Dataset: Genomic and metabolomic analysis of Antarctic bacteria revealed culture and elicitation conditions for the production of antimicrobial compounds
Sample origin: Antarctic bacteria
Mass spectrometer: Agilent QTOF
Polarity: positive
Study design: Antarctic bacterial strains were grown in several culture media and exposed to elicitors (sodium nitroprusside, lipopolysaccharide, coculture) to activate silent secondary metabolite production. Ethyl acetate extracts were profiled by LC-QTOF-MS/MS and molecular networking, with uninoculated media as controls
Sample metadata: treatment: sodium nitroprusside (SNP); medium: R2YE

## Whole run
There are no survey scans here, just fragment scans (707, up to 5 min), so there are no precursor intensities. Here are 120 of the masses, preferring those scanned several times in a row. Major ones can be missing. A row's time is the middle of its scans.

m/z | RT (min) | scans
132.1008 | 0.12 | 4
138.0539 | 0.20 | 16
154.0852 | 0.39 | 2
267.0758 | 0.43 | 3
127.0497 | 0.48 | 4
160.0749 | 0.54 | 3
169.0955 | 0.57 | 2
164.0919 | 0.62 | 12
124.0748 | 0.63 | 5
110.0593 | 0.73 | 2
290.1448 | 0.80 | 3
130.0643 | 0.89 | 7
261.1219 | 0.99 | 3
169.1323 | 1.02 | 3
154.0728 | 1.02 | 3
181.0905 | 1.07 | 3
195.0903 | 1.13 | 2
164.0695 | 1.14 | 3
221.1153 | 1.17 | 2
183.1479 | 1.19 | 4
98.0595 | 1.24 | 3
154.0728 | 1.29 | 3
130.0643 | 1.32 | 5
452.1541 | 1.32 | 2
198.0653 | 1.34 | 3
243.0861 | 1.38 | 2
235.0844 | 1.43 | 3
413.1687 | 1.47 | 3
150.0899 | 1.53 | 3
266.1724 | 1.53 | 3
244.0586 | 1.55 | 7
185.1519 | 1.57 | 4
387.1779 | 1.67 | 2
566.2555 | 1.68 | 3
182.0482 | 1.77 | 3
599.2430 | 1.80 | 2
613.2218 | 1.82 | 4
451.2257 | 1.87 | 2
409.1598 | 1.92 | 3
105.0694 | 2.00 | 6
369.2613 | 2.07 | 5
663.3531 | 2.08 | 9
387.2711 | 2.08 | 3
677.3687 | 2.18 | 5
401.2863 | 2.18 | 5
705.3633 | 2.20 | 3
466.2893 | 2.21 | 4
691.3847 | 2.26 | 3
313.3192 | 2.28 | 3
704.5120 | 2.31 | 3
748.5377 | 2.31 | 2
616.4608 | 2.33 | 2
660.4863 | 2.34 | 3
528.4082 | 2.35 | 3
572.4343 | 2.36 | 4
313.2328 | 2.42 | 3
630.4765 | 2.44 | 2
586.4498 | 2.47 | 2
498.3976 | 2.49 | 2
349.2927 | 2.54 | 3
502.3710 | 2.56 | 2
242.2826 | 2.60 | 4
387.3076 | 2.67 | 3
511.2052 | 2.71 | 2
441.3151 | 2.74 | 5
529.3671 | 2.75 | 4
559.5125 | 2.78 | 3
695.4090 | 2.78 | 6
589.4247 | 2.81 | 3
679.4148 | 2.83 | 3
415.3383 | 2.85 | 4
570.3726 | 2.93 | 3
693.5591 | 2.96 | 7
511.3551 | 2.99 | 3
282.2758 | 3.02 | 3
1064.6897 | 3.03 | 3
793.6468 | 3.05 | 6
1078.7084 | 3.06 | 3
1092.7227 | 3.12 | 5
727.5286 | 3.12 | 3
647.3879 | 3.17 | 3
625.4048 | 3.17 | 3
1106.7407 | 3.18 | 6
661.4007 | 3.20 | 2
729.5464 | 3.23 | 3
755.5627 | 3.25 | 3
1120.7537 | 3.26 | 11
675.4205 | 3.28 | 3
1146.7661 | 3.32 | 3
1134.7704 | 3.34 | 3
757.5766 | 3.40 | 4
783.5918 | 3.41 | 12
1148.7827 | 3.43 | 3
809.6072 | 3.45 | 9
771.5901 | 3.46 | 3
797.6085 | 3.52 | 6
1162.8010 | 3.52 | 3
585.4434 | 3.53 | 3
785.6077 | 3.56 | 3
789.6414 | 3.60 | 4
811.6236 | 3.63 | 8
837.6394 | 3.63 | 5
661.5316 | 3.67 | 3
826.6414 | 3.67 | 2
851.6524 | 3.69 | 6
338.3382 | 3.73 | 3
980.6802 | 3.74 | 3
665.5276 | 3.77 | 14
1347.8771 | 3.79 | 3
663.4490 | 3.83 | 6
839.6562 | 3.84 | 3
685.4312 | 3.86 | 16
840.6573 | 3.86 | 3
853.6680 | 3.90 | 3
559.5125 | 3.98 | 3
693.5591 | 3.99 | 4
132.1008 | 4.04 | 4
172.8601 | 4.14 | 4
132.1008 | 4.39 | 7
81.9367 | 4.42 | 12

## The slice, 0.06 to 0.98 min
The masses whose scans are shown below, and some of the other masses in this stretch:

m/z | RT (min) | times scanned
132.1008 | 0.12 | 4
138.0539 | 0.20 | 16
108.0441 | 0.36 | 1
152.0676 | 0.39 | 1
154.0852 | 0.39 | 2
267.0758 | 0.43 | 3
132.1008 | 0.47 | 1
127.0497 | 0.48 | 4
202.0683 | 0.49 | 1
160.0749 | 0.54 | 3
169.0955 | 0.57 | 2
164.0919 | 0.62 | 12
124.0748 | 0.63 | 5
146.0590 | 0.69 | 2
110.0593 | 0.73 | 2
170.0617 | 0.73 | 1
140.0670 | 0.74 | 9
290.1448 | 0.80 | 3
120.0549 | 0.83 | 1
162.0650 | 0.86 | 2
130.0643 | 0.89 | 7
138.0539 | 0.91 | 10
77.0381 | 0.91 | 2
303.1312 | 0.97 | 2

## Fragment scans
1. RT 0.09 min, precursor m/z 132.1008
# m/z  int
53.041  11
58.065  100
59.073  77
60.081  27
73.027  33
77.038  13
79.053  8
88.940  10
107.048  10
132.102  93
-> Precursor loses C3H9N to 73.027. Assigned product ions: 79.053 C6H7+, 73.027 C3H5O2+, 60.081 C3H10N+, 58.065 C3H8N+. Ion C6H14NO2+, likely [M+H]+ of C6H13NO2; structure open. Confidence 0.89.
Ranked candidates for C6H13NO2 [M+H]+: Beta-alanine betaine, C[N+](C)(C)CCC(=O)[O-] (0.55); other (0.45)

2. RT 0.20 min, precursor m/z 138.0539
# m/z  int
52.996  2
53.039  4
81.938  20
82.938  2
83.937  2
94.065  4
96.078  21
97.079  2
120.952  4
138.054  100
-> Precursor loses CO2 to 94.065. Assigned ions: 94.065 C6H8N+, 53.039 C4H5+. Ion formula probably C7H8NO2+.

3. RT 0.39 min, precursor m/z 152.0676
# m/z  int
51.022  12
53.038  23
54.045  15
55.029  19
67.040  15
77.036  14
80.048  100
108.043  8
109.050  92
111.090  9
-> Precursor loses C2H5NO2 to 77.036. Ion C6H11NNaO2+, likely [M+Na]+ of C6H11NO2; structure open. This scan alone may not settle the call. Confidence 0.72.

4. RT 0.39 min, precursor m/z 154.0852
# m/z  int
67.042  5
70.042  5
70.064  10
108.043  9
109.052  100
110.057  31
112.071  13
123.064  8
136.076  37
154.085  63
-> Ion C8H12NO2+, likely [M+H]+ of C8H11NO2; structure open. Confidence 0.98.

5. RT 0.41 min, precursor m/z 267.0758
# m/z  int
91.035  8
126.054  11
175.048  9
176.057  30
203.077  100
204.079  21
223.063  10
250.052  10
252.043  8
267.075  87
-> Ion formula probably C10H16N2NaO3S+. This scan alone may not settle the call. Confidence 0.69.
Ranked candidates for C10H16N2O3S [M+Na]+: Cyclo(L-Pro-OMet), C[S+]([O-])CCC1NC(=O)C2CCCN2C1=O (0.26); other (0.74)

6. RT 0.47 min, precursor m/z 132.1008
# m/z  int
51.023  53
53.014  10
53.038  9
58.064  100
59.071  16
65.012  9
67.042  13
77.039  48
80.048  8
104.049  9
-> Fragment formulas: 58.064 C3H8N+, 51.023 C4H3+. Ion C6H14NO2+, likely [M+H]+ of C6H13NO2; structure open. Confidence 0.83.
Ranked candidates for C6H13NO2 [M+H]+: Alanine betaine, CC(C(=O)[O-])[N+](C)(C)C (0.10); other (0.90)

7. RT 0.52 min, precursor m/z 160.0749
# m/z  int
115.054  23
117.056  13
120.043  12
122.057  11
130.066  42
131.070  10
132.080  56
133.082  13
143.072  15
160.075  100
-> Precursor loses CO to 132.080, CH3NO to 115.054. Peaks explained: 132.080 C9H10N+, 130.066 C9H8N+, 115.054 C9H7+. [M+H]+ of C10H9NO; best candidate, uncertain: quinolin-4-ylmethanol, OCc1ccnc2ccccc12. Confidence 0.55.
Ranked candidates for C10H9NO [M+H]+: quinolin-4-ylmethanol, OCc1ccnc2ccccc12 (0.55); other (0.45)

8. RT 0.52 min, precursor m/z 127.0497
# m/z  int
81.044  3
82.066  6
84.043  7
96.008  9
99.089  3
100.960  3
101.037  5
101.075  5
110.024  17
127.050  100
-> Precursor loses NH3 to 110.024, CH5N to 96.008, CH2O2 to 81.044. Assigned ions: 110.024 C5H4NO2+, 96.008 C4H2NO2+, 84.043 C4H6NO+, 81.044 C4H5N2+. Ion C5H7N2O2+, likely [M+H]+ of C5H6N2O2; structure open. Confidence 0.89.
Ranked candidates for C5H6N2O2 [M+H]+: Thymine, Cc1cnc(O)nc1O (0.29); 6-methyl-1H-pyrimidine-2,4-dione, Cc1cc(=O)[nH]c(=O)[nH]1 (0.06); other (0.65)

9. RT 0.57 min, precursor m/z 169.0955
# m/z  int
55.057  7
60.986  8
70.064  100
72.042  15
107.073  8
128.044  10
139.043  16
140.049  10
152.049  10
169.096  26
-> Ion C8H13N2O2+, likely [M+H]+ of C8H12N2O2; structure open. Confidence 0.79.
Ranked candidates for C8H12N2O2 [M+H]+: Cyclo(-Ala-Pro), CC1N=C(O)C2CCCN2C1=O (0.44); other (0.56)

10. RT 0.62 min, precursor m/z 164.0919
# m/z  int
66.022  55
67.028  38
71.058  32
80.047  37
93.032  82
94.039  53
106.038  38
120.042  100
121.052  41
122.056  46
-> Assigned ions: 94.039 C4H4N3+, 67.028 C3H3N2+. [M+H]+ of C7H9N5; best candidate, uncertain: 6-dimethylaminopurine, CN(C)c1ncnc2nc[nH]c12. Confidence 0.58.
Ranked candidates for C7H9N5 [M+H]+: 6-dimethylaminopurine, CN(C)c1ncnc2nc[nH]c12 (0.58); other (0.42)

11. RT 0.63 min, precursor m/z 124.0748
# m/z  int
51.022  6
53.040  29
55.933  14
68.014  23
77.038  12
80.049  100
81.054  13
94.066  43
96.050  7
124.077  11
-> Precursor loses C4H8 to 68.014. Ion C7H10NO+, likely [M+H]+ of C7H9NO; structure open. This scan alone may not settle the call. Confidence 0.92.
Ranked candidates for C7H9NO [M+H]+: 3,5-dimethyl-3H-pyridin-4-one, CC1=CN=CC(C)C1=O (0.16); 2,3-dimethyl-3H-pyridin-4-one, CC1=NC=CC(=O)C1C (0.12); 2,4-dimethyl-2H-pyridin-3-one, CC1=CC=NC(C)C1=O (0.11); other (0.61)

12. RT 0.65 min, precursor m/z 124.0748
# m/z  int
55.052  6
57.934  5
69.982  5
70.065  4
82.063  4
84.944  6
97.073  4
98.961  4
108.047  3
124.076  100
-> Precursor loses C2H2O to 82.063. Assigned ions: 82.063 C5H8N+, 70.065 C4H8N+. Ion formula probably C7H10NO+.

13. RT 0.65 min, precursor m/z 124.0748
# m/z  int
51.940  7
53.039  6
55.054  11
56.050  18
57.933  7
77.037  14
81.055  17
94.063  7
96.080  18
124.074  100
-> Precursor loses CO to 96.080, CH2O to 94.063. Assigned product ions: 96.080 C6H10N+, 94.063 C6H8N+, 77.037 C6H5+, 56.050 C3H6N+, 55.054 C4H7+, 53.039 C4H5+. Ion C7H10NO+, likely [M+H]+ of C7H9NO; structure open. Confidence 0.82.
Ranked candidates for C7H9NO [M+H]+: 2,6-dimethyl-1H-pyridin-4-one, Cc1cc(=O)cc(C)[nH]1 (0.20); other (0.80)

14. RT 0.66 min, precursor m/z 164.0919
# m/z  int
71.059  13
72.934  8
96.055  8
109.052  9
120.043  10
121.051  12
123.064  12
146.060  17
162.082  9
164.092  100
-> Fragments: 121.051 C5H5N4+, 71.059 C3H7N2+. Ion formula probably C7H10N5+.

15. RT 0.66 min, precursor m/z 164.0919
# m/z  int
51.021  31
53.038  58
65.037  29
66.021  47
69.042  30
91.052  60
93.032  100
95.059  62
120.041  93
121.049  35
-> Peaks explained: 121.049 C5H5N4+, 95.059 C5H7N2+, 53.038 C4H5+. [M+H]+ of C7H9N5; best candidate, uncertain: 6-dimethylaminopurine, CN(C)c1ncnc2nc[nH]c12.

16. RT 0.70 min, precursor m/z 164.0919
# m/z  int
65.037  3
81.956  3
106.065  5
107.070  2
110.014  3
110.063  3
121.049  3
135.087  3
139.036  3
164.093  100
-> Ion formula C7H10N5+; adduct and structure open. This scan alone may not settle the call.

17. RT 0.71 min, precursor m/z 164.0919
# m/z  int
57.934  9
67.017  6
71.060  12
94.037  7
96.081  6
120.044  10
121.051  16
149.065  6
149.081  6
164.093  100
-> Peaks explained: 121.051 C5H5N4+, 71.060 C3H7N2+. [M+H]+ of C7H9N5; best candidate, uncertain: 6-dimethylaminopurine, CN(C)c1ncnc2nc[nH]c12.

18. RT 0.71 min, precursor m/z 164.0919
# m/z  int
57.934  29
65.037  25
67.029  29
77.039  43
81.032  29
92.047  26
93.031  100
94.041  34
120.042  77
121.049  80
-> Fragment formulas: 121.049 C5H5N4+, 94.041 C4H4N3+, 67.029 C3H3N2+. [M+H]+ of C7H9N5; best candidate, uncertain: 6-dimethylaminopurine, CN(C)c1ncnc2nc[nH]c12. Confidence 0.58.
Ranked candidates for C7H9N5 [M+H]+: 6-dimethylaminopurine, CN(C)c1ncnc2nc[nH]c12 (0.58); N,N-dimethyl-1H-imidazo[4,5-d]pyridazin-4-amine, CN(C)c1nncc2[nH]cnc12 (0.03); other (0.39)

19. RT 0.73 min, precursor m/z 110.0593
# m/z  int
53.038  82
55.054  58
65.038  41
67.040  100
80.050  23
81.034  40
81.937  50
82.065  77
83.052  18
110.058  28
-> Precursor loses CO to 82.065, CH2O to 80.050, CH3NO to 65.038. Ion formula C6H8NO+; adduct and structure open. This scan alone may not settle the call. Confidence 0.97.
Ranked candidates: 2-Azabicyclo[2.1.1]hexane-1-carboxylic acid, O=C(O)C12CC(CN1)C2 as [M+H-H2O]+ (0.15); Vince lactam, O=C1NC2C=CC1C2 as [M+H]+ (0.05); other (0.80)

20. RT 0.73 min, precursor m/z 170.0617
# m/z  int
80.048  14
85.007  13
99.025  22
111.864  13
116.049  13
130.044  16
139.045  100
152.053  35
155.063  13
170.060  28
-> Fragment formulas: 152.053 C8H10NS+, 99.025 C5H7S+, 80.048 C5H6N+. Ion C8H12NOS+, likely [M+H]+ of C8H11NOS; structure open. Confidence 0.82.

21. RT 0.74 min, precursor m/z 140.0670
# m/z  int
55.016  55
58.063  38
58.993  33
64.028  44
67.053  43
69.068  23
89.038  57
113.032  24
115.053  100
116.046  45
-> Ion formula probably C5H11NNaO2+. This scan alone may not settle the call. Some main peaks are unassigned, so the spectrum may be mixed.

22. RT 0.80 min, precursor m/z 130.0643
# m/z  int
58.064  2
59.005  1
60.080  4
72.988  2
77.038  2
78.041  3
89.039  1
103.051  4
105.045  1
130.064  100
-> Fragments: 89.039 C7H5+, 77.038 C6H5+. Ion formula C9H8N+; adduct and structure open.

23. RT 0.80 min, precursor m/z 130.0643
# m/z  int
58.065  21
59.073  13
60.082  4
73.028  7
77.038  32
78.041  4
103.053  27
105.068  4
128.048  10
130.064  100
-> Precursor loses HCN to 103.053. Ion formula C9H8N+; adduct and structure open. This scan alone may not settle the call.

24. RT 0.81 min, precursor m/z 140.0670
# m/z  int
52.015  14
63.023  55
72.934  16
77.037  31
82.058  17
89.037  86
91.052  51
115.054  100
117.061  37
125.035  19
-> Ion formula probably C5H11NNaO2+. Another ion of the same compound would help confirm this.

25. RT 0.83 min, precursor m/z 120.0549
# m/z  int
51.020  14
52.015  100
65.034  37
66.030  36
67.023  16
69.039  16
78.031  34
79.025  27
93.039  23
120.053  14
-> Ion formula probably C6H6N3+. Some main peaks are unassigned, so the spectrum may be mixed.

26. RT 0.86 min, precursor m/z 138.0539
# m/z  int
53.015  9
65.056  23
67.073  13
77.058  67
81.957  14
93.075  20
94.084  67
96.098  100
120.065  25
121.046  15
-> Ion formula probably C7H8NO2+. This scan alone may not settle the call.

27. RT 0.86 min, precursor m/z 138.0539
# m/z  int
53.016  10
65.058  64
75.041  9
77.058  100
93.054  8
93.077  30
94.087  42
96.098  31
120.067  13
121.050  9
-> Ion formula C7H8NO2+; adduct and structure open. This scan alone may not settle the call. Some main peaks are unassigned, so the spectrum may be mixed.

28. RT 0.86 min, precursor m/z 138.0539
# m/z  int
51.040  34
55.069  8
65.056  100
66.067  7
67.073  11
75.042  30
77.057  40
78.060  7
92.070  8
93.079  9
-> Ion formula probably C7H8NO2+. This scan alone may not settle the call. Some main peaks are unassigned, so the spectrum may be mixed.

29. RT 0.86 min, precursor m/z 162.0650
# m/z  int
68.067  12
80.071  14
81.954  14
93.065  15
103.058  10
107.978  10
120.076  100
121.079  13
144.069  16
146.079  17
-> Ion formula C8H8N3O+; adduct and structure open. This scan alone may not settle the call. Some main peaks are unassigned, so the spectrum may be mixed.

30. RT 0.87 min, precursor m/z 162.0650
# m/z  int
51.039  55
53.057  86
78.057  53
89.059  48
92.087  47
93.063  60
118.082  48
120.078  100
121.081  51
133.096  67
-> Ion formula probably C8H8N3O+. This scan alone may not settle the call. Some main peaks are unassigned, so the spectrum may be mixed.

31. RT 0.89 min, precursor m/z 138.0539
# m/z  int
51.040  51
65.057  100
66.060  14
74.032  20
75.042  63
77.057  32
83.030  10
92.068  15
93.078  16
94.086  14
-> Ion formula probably C7H8NO2+. Some main peaks are unassigned, so the spectrum may be mixed.

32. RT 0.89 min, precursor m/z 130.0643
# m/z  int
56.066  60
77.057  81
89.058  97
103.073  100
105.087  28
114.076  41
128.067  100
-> Ion formula C9H8N+; adduct and structure open. This scan alone may not settle the call.

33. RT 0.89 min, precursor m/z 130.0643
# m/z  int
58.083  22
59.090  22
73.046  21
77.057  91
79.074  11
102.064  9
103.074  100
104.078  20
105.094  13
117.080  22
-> Ion formula probably C9H8N+. This scan alone may not settle the call. Some main peaks are unassigned, so the spectrum may be mixed.

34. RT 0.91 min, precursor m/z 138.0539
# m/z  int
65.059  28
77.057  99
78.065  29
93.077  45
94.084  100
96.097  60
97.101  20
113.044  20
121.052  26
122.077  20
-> Ion formula probably C7H8NO2+. This scan alone may not settle the call.

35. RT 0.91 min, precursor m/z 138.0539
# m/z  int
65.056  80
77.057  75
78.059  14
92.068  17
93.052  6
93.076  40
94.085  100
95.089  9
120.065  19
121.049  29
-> Ion formula probably C7H8NO2+. This scan alone may not settle the call. Some main peaks are unassigned, so the spectrum may be mixed.

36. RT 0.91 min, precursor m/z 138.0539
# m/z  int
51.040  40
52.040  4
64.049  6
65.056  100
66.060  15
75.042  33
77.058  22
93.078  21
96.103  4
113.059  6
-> Ion formula probably C7H8NO2+. This scan alone may not settle the call. Some main peaks are unassigned, so the spectrum may be mixed.

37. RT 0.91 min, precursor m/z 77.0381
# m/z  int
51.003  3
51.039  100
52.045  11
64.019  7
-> Ion formula C6H5+; adduct and structure open. Another ion of the same compound would help confirm this. Some main peaks are unassigned, so the spectrum may be mixed.

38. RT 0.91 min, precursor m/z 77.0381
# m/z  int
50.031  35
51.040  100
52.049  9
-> Ion formula C6H5+; adduct and structure open. Another ion of the same compound would help confirm this. Some main peaks are unassigned, so the spectrum may be mixed.

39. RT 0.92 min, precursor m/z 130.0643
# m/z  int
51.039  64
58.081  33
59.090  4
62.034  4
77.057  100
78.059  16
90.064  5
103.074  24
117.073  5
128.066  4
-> Ion formula C9H8N+; adduct and structure open. This scan alone may not settle the call. Some main peaks are unassigned, so the spectrum may be mixed.

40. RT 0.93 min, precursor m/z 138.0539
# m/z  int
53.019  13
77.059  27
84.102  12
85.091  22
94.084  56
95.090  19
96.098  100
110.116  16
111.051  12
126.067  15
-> Ion formula probably C7H8NO2+. This scan alone may not settle the call.

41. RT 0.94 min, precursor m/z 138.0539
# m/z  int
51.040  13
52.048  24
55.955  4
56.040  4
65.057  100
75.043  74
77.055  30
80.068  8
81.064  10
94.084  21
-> Ion formula probably C7H8NO2+. Some main peaks are unassigned, so the spectrum may be mixed.

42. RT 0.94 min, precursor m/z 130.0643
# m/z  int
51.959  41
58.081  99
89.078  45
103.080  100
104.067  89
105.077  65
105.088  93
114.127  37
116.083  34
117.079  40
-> Ion formula C9H8N+; adduct and structure open. This scan alone may not settle the call.

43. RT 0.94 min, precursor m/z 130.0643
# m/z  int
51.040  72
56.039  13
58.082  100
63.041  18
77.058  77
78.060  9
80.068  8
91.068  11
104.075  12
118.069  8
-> Ion formula C9H8N+; adduct and structure open. This scan alone may not settle the call. Some main peaks are unassigned, so the spectrum may be mixed.

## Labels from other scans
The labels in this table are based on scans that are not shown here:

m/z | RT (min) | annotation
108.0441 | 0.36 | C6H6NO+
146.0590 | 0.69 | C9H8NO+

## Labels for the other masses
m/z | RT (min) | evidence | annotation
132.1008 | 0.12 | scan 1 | probably C6H13NO2 [M+H]+
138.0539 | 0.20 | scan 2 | tentatively C7H8NO2+
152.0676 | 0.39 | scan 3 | probably C6H11NO2 [M+Na]+
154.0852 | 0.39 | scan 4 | probably C8H11NO2 [M+H]+
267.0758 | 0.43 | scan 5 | tentatively C10H16N2NaO3S+
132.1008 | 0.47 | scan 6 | probably C6H13NO2 [M+H]+
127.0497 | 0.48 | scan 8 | probably C5H6N2O2 [M+H]+
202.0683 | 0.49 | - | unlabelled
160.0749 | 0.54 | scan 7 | tentatively quinolin-4-ylmethanol, C10H9NO [M+H]+
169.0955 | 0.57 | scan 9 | probably C8H12N2O2 [M+H]+
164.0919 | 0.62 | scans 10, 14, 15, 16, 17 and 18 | tentatively 6-dimethylaminopurine, C7H9N5 [M+H]+
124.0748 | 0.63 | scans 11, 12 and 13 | probably C7H9NO [M+H]+
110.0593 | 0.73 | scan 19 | probably C6H8NO+
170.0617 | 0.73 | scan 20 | probably C8H11NOS [M+H]+
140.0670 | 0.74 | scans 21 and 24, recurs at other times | tentatively C5H11NNaO2+ (the spectrum may be mixed) (perhaps background, or a peak's tail)
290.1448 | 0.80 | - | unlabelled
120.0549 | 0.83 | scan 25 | tentatively C6H6N3+ (the spectrum may be mixed)
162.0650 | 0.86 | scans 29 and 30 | probably C8H8N3O+ (the spectrum may be mixed)
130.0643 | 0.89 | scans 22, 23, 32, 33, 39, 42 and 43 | probably C9H8N+
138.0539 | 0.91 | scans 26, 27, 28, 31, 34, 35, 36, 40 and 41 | tentatively C7H8NO2+
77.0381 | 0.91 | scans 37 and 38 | probably C6H5+ (the spectrum may be mixed)
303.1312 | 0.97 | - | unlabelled